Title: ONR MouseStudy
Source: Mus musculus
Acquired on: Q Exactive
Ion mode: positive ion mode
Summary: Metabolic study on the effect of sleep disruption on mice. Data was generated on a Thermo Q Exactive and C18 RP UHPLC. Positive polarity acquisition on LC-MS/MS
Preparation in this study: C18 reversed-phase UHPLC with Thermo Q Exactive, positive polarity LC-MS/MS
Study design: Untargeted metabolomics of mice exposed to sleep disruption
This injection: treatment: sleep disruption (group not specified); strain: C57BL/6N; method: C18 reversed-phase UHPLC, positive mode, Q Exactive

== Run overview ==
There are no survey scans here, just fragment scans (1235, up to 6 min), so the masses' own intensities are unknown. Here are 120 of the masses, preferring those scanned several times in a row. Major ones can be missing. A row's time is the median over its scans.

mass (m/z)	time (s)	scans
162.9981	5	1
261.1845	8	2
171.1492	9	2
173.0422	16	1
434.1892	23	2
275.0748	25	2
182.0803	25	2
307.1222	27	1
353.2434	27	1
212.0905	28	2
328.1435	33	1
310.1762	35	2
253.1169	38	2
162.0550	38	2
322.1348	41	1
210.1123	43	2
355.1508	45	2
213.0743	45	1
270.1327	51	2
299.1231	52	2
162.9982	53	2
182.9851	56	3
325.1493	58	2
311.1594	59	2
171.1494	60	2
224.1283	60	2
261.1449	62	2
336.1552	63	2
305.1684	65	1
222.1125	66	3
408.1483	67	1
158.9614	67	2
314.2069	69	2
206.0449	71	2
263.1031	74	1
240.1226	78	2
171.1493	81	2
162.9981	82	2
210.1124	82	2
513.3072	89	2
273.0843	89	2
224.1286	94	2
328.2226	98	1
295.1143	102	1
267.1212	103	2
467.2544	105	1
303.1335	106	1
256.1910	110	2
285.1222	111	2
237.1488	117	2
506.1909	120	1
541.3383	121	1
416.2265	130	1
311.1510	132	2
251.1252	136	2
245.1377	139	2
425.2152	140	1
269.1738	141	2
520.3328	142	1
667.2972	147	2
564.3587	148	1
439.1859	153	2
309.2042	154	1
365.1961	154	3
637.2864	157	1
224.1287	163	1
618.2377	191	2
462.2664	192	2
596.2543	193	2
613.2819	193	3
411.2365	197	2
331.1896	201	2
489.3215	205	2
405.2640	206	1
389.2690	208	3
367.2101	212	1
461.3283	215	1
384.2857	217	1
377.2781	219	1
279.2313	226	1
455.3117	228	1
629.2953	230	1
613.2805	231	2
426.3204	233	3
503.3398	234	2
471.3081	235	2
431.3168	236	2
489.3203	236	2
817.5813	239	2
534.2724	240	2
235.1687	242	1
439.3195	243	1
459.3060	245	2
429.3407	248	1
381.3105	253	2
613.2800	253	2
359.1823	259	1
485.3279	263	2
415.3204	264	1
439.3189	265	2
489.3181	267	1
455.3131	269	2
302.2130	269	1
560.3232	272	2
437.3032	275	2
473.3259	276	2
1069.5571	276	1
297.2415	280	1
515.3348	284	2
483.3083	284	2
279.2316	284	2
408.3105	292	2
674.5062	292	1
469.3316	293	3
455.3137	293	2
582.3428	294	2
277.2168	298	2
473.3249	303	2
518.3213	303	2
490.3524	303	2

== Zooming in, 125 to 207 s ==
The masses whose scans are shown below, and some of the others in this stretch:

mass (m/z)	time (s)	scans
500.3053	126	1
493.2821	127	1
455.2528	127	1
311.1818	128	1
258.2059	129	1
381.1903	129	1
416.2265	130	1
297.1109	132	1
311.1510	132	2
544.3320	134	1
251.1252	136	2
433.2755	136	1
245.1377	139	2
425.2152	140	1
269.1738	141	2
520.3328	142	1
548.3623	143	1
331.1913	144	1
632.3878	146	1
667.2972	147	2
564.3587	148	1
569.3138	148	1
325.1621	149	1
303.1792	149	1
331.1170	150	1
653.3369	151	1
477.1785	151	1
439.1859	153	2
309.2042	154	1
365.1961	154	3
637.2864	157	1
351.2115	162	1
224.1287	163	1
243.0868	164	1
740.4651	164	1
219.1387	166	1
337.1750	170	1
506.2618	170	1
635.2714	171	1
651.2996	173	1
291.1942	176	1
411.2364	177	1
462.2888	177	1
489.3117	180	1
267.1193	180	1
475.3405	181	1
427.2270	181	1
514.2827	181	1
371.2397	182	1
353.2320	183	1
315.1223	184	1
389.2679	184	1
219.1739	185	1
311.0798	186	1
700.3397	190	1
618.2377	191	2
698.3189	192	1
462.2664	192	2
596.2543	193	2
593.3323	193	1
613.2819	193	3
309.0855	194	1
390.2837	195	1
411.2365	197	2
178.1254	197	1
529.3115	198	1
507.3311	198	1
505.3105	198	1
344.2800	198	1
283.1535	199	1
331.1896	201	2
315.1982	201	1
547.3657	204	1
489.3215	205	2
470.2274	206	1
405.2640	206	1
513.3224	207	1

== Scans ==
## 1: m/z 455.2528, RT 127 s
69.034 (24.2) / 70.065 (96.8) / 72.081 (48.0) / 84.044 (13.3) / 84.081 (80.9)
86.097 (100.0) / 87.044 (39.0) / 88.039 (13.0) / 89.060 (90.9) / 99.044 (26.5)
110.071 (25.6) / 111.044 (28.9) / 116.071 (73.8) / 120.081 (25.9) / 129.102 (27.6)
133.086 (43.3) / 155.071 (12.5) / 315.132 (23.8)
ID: By mass alone: 155.071 C8H11O3+, 120.081 C8H10N+, 116.071 C5H10NO2+, 89.060 C4H9O2+, 88.039 C3H6NO2+, 87.044 C4H7O2+, 86.097 C5H12N+, 84.081 C5H10N+, 84.044 C4H6NO+, 72.081 C4H10N+, 70.065 C4H8N+.

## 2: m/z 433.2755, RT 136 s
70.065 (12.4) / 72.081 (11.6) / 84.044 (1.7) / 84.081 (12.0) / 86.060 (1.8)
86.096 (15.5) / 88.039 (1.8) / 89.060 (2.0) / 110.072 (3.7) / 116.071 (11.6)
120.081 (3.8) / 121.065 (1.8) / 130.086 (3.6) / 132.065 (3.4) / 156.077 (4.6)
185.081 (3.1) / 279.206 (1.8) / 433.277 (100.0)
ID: By mass alone: 132.065 C5H10NO3+, 120.081 C8H10N+, 116.071 C5H10NO2+, 89.060 C4H9O2+, 88.039 C3H6NO2+, 86.096 C5H12N+, 86.060 C4H8NO+, 84.081 C5H10N+, 84.044 C4H6NO+, 72.081 C4H10N+, 70.065 C4H8N+.

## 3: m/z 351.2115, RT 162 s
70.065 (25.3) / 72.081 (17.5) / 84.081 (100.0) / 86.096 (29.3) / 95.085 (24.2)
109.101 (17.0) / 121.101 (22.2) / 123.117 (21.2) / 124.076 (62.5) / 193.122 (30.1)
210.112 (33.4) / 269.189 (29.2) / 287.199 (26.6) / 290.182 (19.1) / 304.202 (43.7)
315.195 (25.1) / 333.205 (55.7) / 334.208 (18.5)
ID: By mass alone: 123.117 C9H15+, 109.101 C8H13+, 95.085 C7H11+, 86.096 C5H12N+, 84.081 C5H10N+, 72.081 C4H10N+, 70.065 C4H8N+.

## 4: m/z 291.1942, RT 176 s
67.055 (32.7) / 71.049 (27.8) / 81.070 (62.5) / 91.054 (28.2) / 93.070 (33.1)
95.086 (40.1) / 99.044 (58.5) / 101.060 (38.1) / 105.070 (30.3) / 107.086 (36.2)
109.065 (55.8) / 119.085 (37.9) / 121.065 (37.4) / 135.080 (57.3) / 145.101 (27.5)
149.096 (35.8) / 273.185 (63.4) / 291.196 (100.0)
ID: Mass differences fit H2O to 273.185. By mass alone: 145.101 C11H13+, 119.085 C9H11+, 107.086 C8H11+, 105.070 C8H9+, 95.086 C7H11+, 93.070 C7H9+, 91.054 C7H7+, 81.070 C6H9+, 67.055 C5H7+.

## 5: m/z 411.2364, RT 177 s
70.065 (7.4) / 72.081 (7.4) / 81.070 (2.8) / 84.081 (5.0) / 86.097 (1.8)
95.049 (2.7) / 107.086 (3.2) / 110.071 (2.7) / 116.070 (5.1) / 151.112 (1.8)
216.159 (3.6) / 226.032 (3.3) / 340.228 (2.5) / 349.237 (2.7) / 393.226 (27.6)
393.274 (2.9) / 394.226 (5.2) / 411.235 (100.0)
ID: Mass differences fit H2O to 393.226. By mass alone: 116.070 C5H10NO2+, 107.086 C8H11+, 86.097 C5H12N+, 84.081 C5H10N+, 81.070 C6H9+, 72.081 C4H10N+, 70.065 C4H8N+.

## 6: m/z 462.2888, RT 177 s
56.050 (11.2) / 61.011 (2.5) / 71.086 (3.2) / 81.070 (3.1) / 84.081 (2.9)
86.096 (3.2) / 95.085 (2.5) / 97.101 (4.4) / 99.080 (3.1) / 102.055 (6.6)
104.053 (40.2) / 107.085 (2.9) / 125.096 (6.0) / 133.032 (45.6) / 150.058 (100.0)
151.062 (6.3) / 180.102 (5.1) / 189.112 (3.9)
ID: Tentative composition C23H44NO6S+.
Annotated peaks: 180.102 C10H14NO2+; 150.058 C5H12NO2S+; 133.032 C5H9O2S+; 125.096 C8H13O+; 104.053 C4H10NS+; 102.055 C4H8NO2+; 97.101 C7H13+; 56.050 C3H6N+

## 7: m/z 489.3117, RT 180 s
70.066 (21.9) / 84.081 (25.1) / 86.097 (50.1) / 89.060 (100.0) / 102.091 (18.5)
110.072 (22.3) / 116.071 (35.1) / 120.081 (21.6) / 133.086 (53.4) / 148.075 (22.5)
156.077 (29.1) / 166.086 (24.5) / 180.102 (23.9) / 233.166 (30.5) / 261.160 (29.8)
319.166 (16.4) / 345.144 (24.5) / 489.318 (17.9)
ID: By mass alone: 120.081 C8H10N+, 116.071 C5H10NO2+, 89.060 C4H9O2+, 86.097 C5H12N+, 84.081 C5H10N+, 70.066 C4H8N+.

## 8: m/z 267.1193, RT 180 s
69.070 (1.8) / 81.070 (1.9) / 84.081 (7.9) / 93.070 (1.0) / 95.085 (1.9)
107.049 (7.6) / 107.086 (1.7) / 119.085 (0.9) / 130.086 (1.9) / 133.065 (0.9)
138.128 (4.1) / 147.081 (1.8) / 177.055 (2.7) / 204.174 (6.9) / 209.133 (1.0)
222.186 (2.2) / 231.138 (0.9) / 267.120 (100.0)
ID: By mass alone: 107.086 C8H11+, 95.085 C7H11+, 93.070 C7H9+, 81.070 C6H9+, 69.070 C5H9+.

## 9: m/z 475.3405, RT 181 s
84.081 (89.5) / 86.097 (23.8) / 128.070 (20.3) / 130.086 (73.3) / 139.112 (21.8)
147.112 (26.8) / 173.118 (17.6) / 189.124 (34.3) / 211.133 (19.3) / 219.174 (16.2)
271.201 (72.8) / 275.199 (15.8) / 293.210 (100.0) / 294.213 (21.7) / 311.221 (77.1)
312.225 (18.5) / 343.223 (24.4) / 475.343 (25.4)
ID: By mass alone: 147.112 C6H15N2O2+, 86.097 C5H12N+, 84.081 C5H10N+.

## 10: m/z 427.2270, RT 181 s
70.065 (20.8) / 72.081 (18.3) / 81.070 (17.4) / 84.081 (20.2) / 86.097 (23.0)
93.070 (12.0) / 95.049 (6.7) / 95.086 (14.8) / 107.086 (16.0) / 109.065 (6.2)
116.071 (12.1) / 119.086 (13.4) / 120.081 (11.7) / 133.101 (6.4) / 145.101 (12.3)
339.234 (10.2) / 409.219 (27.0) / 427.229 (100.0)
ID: Mass differences fit H2O to 409.219. Ranked ion formulas (unconfirmed): C17H35N2O10+ 0.60. The first would be C17H34N2O10 as [M+H]+. Assuming C17H35N2O10+: assigned product ions: 409.219 C17H33N2O9+, 145.101 C11H13+, 133.101 C10H13+, 120.081 C8H10N+, 119.086 C9H11+, 116.071 C5H10NO2+, 109.065 C7H9O+, 107.086 C8H11+, 95.086 C7H11+, 95.049 C6H7O+, 93.070 C7H9+, 86.097 C5H12N+, 84.081 C5H10N+, 81.070 C6H9+, 72.081 C4H10N+, 70.065 C4H8N+.

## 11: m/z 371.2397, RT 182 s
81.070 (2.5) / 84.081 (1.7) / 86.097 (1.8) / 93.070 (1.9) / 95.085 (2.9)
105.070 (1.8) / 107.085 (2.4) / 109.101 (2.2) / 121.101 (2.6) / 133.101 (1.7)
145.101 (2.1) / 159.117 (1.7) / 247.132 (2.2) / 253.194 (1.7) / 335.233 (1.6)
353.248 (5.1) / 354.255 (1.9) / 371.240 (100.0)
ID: By mass alone: 159.117 C12H15+, 145.101 C11H13+, 133.101 C10H13+, 109.101 C8H13+, 107.085 C8H11+, 105.070 C8H9+, 95.085 C7H11+, 93.070 C7H9+, 86.097 C5H12N+, 84.081 C5H10N+, 81.070 C6H9+.

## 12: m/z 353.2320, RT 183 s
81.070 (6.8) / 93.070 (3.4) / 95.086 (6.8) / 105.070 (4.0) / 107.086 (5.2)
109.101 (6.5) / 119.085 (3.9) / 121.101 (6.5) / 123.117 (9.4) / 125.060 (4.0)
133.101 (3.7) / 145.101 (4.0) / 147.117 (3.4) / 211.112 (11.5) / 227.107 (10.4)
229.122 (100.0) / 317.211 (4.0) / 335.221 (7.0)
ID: Ion formula C20H33O5+; adduct and structure open. This scan alone may not settle the call. Much of the strong signal is not assigned to this ion.

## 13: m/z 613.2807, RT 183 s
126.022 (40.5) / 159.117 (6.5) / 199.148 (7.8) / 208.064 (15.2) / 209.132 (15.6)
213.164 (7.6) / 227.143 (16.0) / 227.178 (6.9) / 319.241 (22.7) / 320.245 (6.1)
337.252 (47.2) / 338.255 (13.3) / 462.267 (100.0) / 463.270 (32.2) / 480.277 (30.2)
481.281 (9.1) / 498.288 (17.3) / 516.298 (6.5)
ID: Tentatively 3-Sulfocholyltaurine, CC(CCC(=O)NCCS(=O)(=O)O)C1CCC2C3C(O)CC4CC(OS(=O)(=O)O)CCC4(C)C3CC(O)C12C or a related isomer (C26H45NO10S2, [M+NH4]+). Class: Steroids and steroid derivatives.
Chance of each structure for C26H45NO10S2 [M+NH4]+: 3-Sulfocholyltaurine, CC(CCC(=O)NCCS(=O)(=O)O)C1CCC2C3C(O)CC4CC(OS(=O)(=O)O)CCC4(C)C3CC(O)C12C (28%); CC(CCC(=O)NCCS(=O)(=O)O)C1CCC2C3C(OS(=O)(=O)O)CC4CC(O)CCC4(C)C3CC(O)C12C (14%); CC(CCC(=O)NCCS(=O)(=O)O)C1CCC2C3C(O)CC4CC(O)CCC4(C)C3CC(OS(=O)(=O)O)C12C (in silico) (3%); something else (55%)
Annotated peaks: 516.298 C26H46NO7S+ (H3NO3S lost); 480.277 C22H42NO10+ (C4H7NS2 lost); 462.267 C22H40NO9+ (C4H9NOS2 lost); 227.178 C17H23+; 227.143 C16H19O+; 213.164 C16H21+; 208.064 C7H14NO4S+; 199.148 C15H19+; 159.117 C12H15+; 126.022 C2H8NO3S+

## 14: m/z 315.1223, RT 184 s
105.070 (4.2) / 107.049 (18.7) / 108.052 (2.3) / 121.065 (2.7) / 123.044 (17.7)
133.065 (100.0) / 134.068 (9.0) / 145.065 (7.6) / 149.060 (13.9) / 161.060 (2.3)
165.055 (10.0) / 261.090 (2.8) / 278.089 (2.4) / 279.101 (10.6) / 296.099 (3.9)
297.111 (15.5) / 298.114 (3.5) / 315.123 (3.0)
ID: Ion C18H19O5+, likely [M+H]+ of C18H18O5; structure open. Class: Furanoid lignans.
Chance of each structure for C18H18O5 [M+H]+: 5-Hydroxyenterolactone, O=C1OCC(Cc2cccc(O)c2)C1Cc1cc(O)cc(O)c1 (26%); 4'-Hydroxyenterolactone, O=C1OCC(Cc2ccc(O)c(O)c2)C1Cc1cccc(O)c1 (10%); 4-Hydroxyenterolactone, O=C1OCC(Cc2cccc(O)c2)C1Cc1ccc(O)c(O)c1 (8%); 6'-Hydroxyenterolactone, O=C1OCC(Cc2cc(O)ccc2O)C1Cc1cccc(O)c1 (4%); 6-Hydroxyenterolactone, O=C1OCC(Cc2cccc(O)c2)C1Cc1cc(O)ccc1O (4%); something else (48%)
Annotated peaks: 315.123 C18H19O5+ precursor; 297.111 C18H17O4+ (H2O lost); 279.101 C18H15O3+ (2 H2O lost); 165.055 C9H9O3+ (C9H10O2 lost); 149.060 C9H9O2+ (C9H10O3 lost); 145.065 C10H9O+ (C8H10O4 lost); 133.065 C9H9O+ (C9H10O4 lost); 123.044 C7H7O2+ (C11H12O3 lost); 107.049 C7H7O+; 105.070 C8H9+

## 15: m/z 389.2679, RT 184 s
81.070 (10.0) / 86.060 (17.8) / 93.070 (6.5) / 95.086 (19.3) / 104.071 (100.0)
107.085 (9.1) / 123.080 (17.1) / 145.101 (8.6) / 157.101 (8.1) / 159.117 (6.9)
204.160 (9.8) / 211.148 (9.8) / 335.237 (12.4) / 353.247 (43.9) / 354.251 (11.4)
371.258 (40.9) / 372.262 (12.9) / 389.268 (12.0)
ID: Tentative composition C24H37O4+.

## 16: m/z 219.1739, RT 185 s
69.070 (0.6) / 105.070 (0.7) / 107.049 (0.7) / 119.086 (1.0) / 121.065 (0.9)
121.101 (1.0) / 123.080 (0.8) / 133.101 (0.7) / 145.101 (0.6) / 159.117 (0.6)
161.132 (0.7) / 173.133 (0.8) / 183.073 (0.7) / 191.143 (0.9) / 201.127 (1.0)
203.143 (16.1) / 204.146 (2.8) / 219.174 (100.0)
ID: Ion C15H23O+, likely [M+H]+ of C15H22O; structure open.
Chance of each structure for C15H22O [M+H]+: 3,5-Di-tert-butylbenzaldehyde, CC(C)(C)c1cc(C=O)cc(C(C)(C)C)c1 (27%); something else (73%)
Annotated peaks: 219.174 C15H23O+ precursor; 203.143 C14H19O+ (CH4 lost); 191.143 C13H19O+ (C2H4 lost); 173.133 C13H17+ (C2H6O lost); 161.132 C12H17+ (C3H6O lost); 133.101 C10H13+ (C5H10O lost); 123.080 C8H11O+ (C7H12 lost); 121.065 C8H9O+ (C7H14 lost); 119.086 C9H11+ (C6H12O lost); 107.049 C7H7O+ (C8H16 lost); 105.070 C8H9+ (C7H14O lost)

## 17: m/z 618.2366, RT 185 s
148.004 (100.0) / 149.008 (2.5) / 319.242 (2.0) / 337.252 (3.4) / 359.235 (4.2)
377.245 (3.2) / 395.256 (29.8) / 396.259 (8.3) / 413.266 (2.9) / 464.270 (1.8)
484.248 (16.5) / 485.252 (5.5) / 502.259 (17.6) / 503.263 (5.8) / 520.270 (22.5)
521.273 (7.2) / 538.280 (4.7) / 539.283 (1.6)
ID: Elutes with scan 13, and the two masses fit one molecule, C26H45NO10S2, as [M+NH4]+ there and [M+Na]+ here. Tentatively 3-Sulfocholyltaurine, CC(CCC(=O)NCCS(=O)(=O)O)C1CCC2C3C(O)CC4CC(OS(=O)(=O)O)CCC4(C)C3CC(O)C12C or a related isomer (C26H45NO10S2, [M+Na]+). Class: Steroids and steroid derivatives.
Chance of each structure for C26H45NO10S2 [M+Na]+: 3-Sulfocholyltaurine, CC(CCC(=O)NCCS(=O)(=O)O)C1CCC2C3C(O)CC4CC(OS(=O)(=O)O)CCC4(C)C3CC(O)C12C (14%); CC(CCC(=O)NCCS(=O)(=O)O)C1CCC2C3C(OS(=O)(=O)O)CC4CC(O)CCC4(C)C3CC(O)C12C (9%); CC(CCC(=O)NCCS(=O)(=O)O)C1CCC2C3C(OS(=O)(=O)O)C(O)C4CC(O)CCC4(C)C3CCC12C (7%); something else (70%)
Annotated peaks: 538.280 C26H45NNaO7S+ (SO3 lost); 520.270 C26H43NNaO6S+ (H2O4S lost)

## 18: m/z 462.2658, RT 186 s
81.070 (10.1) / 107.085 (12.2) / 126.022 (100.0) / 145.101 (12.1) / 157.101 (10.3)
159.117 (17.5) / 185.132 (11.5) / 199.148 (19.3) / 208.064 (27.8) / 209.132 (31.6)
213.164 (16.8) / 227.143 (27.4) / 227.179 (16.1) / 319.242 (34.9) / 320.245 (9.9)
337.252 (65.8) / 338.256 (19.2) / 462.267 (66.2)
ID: Tentative composition C26H40NO4S+.
Annotated peaks: 462.267 C26H40NO4S+ precursor; 337.252 C24H33O+ (C2H7NO3S lost); 319.242 C24H31+; 227.179 C17H23+; 227.143 C16H19O+; 213.164 C16H21+; 209.132 C16H17+; 208.064 C7H14NO4S+; 199.148 C15H19+; 185.132 C14H17+; 159.117 C12H15+; 157.101 C12H13+; 145.101 C11H13+; 126.022 C2H8NO3S+; 107.085 C8H11+; 81.070 C6H9+

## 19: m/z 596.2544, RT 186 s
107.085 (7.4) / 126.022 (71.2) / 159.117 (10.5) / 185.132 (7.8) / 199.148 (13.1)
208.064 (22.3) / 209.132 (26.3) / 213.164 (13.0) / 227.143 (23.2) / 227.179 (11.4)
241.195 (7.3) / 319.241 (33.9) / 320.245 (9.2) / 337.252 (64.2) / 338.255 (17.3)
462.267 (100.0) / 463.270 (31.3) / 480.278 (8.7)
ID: Comes out with scan 13, and the two masses fit one molecule, C26H45NO10S2, as [M+NH4]+ there and [M+H]+ here. Tentatively 3-Sulfocholyltaurine, CC(CCC(=O)NCCS(=O)(=O)O)C1CCC2C3C(O)CC4CC(OS(=O)(=O)O)CCC4(C)C3CC(O)C12C or a related isomer (C26H45NO10S2, [M+H]+). Class: Steroids and steroid derivatives.
Chance of each structure for C26H45NO10S2 [M+H]+: 3-Sulfocholyltaurine, CC(CCC(=O)NCCS(=O)(=O)O)C1CCC2C3C(O)CC4CC(OS(=O)(=O)O)CCC4(C)C3CC(O)C12C (40%); CC(CCC(=O)NCCS(=O)(=O)O)C1CCC2C3C(OS(=O)(=O)O)CC4CC(O)CCC4(C)C3CC(O)C12C (13%); CC(CCC(=O)NCCS(=O)(=O)O)C1CCC2C3C(OS(=O)(=O)O)C(O)C4CC(O)CCC4(C)C3CCC12C (6%); something else (41%)
Annotated peaks: 480.278 C22H42NO10+ (C4H4S2 lost); 462.267 C22H40NO9+ (C4H6OS2 lost); 337.252 C24H33O+; 319.241 C24H31+; 241.195 C18H25+; 227.179 C17H23+; 227.143 C16H19O+; 213.164 C16H21+; 209.132 C16H17+; 208.064 C7H14NO4S+; 199.148 C15H19+; 185.132 C14H17+; 159.117 C12H15+; 126.022 C2H8NO3S+; 107.085 C8H11+

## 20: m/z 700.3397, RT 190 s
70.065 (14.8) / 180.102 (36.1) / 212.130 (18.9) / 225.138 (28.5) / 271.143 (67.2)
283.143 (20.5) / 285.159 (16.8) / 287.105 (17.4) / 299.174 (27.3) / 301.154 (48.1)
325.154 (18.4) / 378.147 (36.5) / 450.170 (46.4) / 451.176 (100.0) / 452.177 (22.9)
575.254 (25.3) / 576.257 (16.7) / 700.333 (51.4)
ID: By mass alone: 70.065 C4H8N+.

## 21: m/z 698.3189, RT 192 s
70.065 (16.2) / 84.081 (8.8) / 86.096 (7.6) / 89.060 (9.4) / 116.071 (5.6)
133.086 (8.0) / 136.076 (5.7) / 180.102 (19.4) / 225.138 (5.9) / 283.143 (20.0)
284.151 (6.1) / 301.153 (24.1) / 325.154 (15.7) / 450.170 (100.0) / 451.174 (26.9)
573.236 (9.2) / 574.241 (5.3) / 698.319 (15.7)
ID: Ion C35H48N5O8S+, likely [M+H]+ of C35H47N5O8S; structure open. This scan alone may not settle the call.
Annotated peaks: 698.319 C35H48N5O8S+ precursor; 573.236 C28H37N4O7S+ (C7H11NO lost); 450.170 C21H28N3O6S+; 180.102 C10H14NO2+; 136.076 C8H10NO+; 116.071 C5H10NO2+; 86.096 C5H12N+; 84.081 C5H10N+; 70.065 C4H8N+

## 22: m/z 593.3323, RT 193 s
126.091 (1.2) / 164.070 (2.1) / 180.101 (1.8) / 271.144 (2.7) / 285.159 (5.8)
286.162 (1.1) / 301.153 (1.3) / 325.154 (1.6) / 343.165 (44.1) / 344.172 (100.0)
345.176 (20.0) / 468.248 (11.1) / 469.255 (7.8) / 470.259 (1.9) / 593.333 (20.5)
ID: Ion C33H45N4O6+, likely [M+H]+ of C33H44N4O6; structure open. Class: Tetrapyrroles and derivatives.
Chance of each structure for C33H44N4O6 [M+H]+: CCC1=C(C)C(Cc2[nH]c(C=C3N=C(CC4NC(=O)C(C)C4CC)C(C)=C3CCC(=O)O)c(CCC(=O)O)c2C)NC1=O (in silico) (16%); something else (84%)
Annotated peaks: 593.333 C33H45N4O6+ precursor; 468.248 C26H34N3O5+ (C7H11NO lost); 344.172 C19H24N2O4+•; 343.165 C19H23N2O4+; 285.159 C17H21N2O2+

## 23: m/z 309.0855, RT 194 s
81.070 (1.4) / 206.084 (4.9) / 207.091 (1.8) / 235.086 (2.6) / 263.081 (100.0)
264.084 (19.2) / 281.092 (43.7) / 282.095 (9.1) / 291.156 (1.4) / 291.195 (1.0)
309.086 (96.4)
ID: [M+H]+ of C17H12N2O4, probably Flazin, O=C(O)c1cc2c([nH]c3ccccc32)c(-c2ccc(CO)o2)n1.
Chance of each structure for C17H12N2O4 [M+H]+: Flazin, O=C(O)c1cc2c([nH]c3ccccc32)c(-c2ccc(CO)o2)n1 (75%); something else (25%)
Annotated peaks: 309.086 C17H13N2O4+ precursor; 281.092 C16H13N2O3+ (CO lost); 263.081 C16H11N2O2+ (CH2O2 lost)

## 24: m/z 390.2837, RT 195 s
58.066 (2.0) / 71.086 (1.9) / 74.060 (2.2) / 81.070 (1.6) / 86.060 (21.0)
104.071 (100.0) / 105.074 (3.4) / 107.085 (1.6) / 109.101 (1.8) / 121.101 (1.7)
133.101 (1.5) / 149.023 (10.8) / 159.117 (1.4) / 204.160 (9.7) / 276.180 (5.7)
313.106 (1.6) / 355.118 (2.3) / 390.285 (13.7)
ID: Ranked ion formulas (unconfirmed): C20H40NO6+ 0.54. Assuming C20H40NO6+: assigned product ions: 276.180 C13H26NO5+, 204.160 C10H22NO3+, 149.023 C8H5O3+.

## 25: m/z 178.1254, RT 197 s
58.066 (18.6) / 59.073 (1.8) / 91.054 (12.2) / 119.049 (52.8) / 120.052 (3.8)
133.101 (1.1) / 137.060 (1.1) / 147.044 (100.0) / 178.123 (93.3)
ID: Ion C11H16NO+, likely [M+H]+ of C11H15NO; structure open.

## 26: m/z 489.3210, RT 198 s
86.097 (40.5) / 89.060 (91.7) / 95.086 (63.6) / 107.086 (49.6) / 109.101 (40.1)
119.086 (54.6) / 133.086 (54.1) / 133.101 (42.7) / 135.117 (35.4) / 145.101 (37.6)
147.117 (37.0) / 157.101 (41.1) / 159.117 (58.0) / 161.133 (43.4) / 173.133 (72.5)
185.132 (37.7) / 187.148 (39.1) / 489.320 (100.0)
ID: By mass alone: 173.133 C13H17+, 161.133 C12H17+, 159.117 C12H15+, 157.101 C12H13+, 147.117 C11H15+, 145.101 C11H13+, 135.117 C10H15+, 133.101 C10H13+, 119.086 C9H11+, 109.101 C8H13+, 107.086 C8H11+, 95.086 C7H11+, 89.060 C4H9O2+, 86.097 C5H12N+.

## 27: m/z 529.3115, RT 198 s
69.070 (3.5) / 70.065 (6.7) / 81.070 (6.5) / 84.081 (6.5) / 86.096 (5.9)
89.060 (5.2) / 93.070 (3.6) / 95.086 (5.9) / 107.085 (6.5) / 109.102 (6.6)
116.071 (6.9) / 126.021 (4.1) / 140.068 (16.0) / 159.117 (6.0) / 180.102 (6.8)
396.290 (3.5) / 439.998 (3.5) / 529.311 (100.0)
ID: By mass alone: 159.117 C12H15+, 116.071 C5H10NO2+, 109.102 C8H13+, 107.085 C8H11+, 95.086 C7H11+, 93.070 C7H9+, 89.060 C4H9O2+, 86.096 C5H12N+, 84.081 C5H10N+, 81.070 C6H9+, 70.065 C4H8N+, 69.070 C5H9+.

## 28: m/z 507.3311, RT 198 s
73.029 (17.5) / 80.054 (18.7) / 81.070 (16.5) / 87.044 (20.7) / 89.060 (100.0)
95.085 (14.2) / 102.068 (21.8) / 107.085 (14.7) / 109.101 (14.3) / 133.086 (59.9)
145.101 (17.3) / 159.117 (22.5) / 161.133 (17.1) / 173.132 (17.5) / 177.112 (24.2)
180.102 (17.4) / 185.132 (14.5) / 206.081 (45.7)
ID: By mass alone: 173.132 C13H17+, 161.133 C12H17+, 159.117 C12H15+, 145.101 C11H13+, 109.101 C8H13+, 107.085 C8H11+, 95.085 C7H11+, 89.060 C4H9O2+, 87.044 C4H7O2+, 81.070 C6H9+, 73.029 C3H5O2+.

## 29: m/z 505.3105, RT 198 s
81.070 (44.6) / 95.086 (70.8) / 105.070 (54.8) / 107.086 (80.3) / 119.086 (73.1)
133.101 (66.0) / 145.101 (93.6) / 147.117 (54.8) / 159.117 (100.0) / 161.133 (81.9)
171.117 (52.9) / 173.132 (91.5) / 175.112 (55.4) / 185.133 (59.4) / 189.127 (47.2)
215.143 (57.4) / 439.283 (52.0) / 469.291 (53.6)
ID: Mass differences fit 2 H2O to 469.291. By mass alone: 173.132 C13H17+, 171.117 C13H15+, 161.133 C12H17+, 159.117 C12H15+, 147.117 C11H15+, 145.101 C11H13+, 133.101 C10H13+, 119.086 C9H11+, 107.086 C8H11+, 105.070 C8H9+, 95.086 C7H11+, 81.070 C6H9+. Ranked ion formulas (unconfirmed): C24H45N2O9+ 0.14.

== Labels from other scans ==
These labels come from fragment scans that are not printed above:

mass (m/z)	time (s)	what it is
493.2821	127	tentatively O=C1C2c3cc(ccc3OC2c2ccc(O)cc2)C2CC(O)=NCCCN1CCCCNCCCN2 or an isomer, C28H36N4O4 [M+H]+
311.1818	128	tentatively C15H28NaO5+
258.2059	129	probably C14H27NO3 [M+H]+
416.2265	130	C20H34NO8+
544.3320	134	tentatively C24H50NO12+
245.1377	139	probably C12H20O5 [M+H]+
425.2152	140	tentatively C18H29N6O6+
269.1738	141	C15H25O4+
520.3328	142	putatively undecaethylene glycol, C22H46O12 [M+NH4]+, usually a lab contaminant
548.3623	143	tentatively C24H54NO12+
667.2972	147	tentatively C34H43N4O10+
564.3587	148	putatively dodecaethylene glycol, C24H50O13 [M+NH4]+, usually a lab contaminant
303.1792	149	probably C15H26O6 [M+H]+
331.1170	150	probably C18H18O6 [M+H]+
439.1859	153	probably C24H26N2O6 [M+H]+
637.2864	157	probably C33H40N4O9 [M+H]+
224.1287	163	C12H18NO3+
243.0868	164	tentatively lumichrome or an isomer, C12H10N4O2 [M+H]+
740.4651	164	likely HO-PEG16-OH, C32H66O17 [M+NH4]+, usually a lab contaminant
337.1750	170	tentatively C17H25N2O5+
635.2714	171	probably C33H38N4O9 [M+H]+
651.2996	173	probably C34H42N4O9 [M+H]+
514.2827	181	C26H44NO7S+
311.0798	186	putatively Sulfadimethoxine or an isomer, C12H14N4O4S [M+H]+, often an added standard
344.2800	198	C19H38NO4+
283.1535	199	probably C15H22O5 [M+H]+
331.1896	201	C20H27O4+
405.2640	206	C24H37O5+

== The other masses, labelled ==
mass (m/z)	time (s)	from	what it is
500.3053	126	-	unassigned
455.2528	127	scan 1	unassigned
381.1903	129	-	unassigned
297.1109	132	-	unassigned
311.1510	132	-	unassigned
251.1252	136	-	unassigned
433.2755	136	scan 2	unassigned
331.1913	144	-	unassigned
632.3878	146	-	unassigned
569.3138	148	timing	probably [M+Na]+ of the molecule that gives 564.3587 (putatively dodecaethylene glycol), usually a lab contaminant
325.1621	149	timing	probably [M+Na]+ of the molecule that gives 303.1792 (C15H26O6)
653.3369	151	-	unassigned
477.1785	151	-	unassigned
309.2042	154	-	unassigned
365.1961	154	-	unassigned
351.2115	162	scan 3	unassigned
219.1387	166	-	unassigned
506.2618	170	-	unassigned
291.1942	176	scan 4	unassigned
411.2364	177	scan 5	unassigned
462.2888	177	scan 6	tentatively C23H44NO6S+
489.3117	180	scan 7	unassigned
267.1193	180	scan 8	unassigned
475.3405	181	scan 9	unassigned
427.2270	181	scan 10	unassigned
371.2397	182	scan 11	unassigned
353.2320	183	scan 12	probably C20H33O5+ (the spectrum may be mixed)
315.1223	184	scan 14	probably C18H18O5 [M+H]+
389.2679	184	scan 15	tentatively C24H37O4+
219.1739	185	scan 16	probably C15H22O [M+H]+
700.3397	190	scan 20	unassigned
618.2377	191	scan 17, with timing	probably [M+Na]+ of the molecule that gives 596.2543 (tentatively 3-Sulfocholyltaurine or an isomer)
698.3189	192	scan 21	probably C35H47N5O8S [M+H]+
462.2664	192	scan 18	tentatively C26H40NO4S+
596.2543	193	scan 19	tentatively 3-Sulfocholyltaurine or an isomer, C26H45NO10S2 [M+H]+
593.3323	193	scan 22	probably C33H44N4O6 [M+H]+
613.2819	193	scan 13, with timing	probably [M+NH4]+ of the molecule that gives 596.2543 (tentatively 3-Sulfocholyltaurine or an isomer)
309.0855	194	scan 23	likely Flazin, C17H12N2O4 [M+H]+
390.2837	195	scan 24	unassigned
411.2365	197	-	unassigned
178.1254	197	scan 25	probably C11H15NO [M+H]+
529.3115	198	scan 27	unassigned
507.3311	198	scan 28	unassigned
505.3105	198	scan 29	unassigned
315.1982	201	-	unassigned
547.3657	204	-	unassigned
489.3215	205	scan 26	unassigned
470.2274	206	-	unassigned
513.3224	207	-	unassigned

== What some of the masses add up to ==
- At 148 s, 2 masses probably come from one molecule, putatively dodecaethylene glycol (C24H50O13), usually a lab contaminant: 564.3587 [M+NH4]+ and 569.3138 [M+Na]+.
- At 149 s, 2 masses probably come from one molecule, C15H26O6: 303.1792 [M+H]+ and 325.1621 [M+Na]+.
- At 193 s, 3 masses probably come from one molecule, tentatively 3-Sulfocholyltaurine or an isomer (C26H45NO10S2): 596.2543 [M+H]+, 618.2377 [M+Na]+ and 613.2819 [M+NH4]+.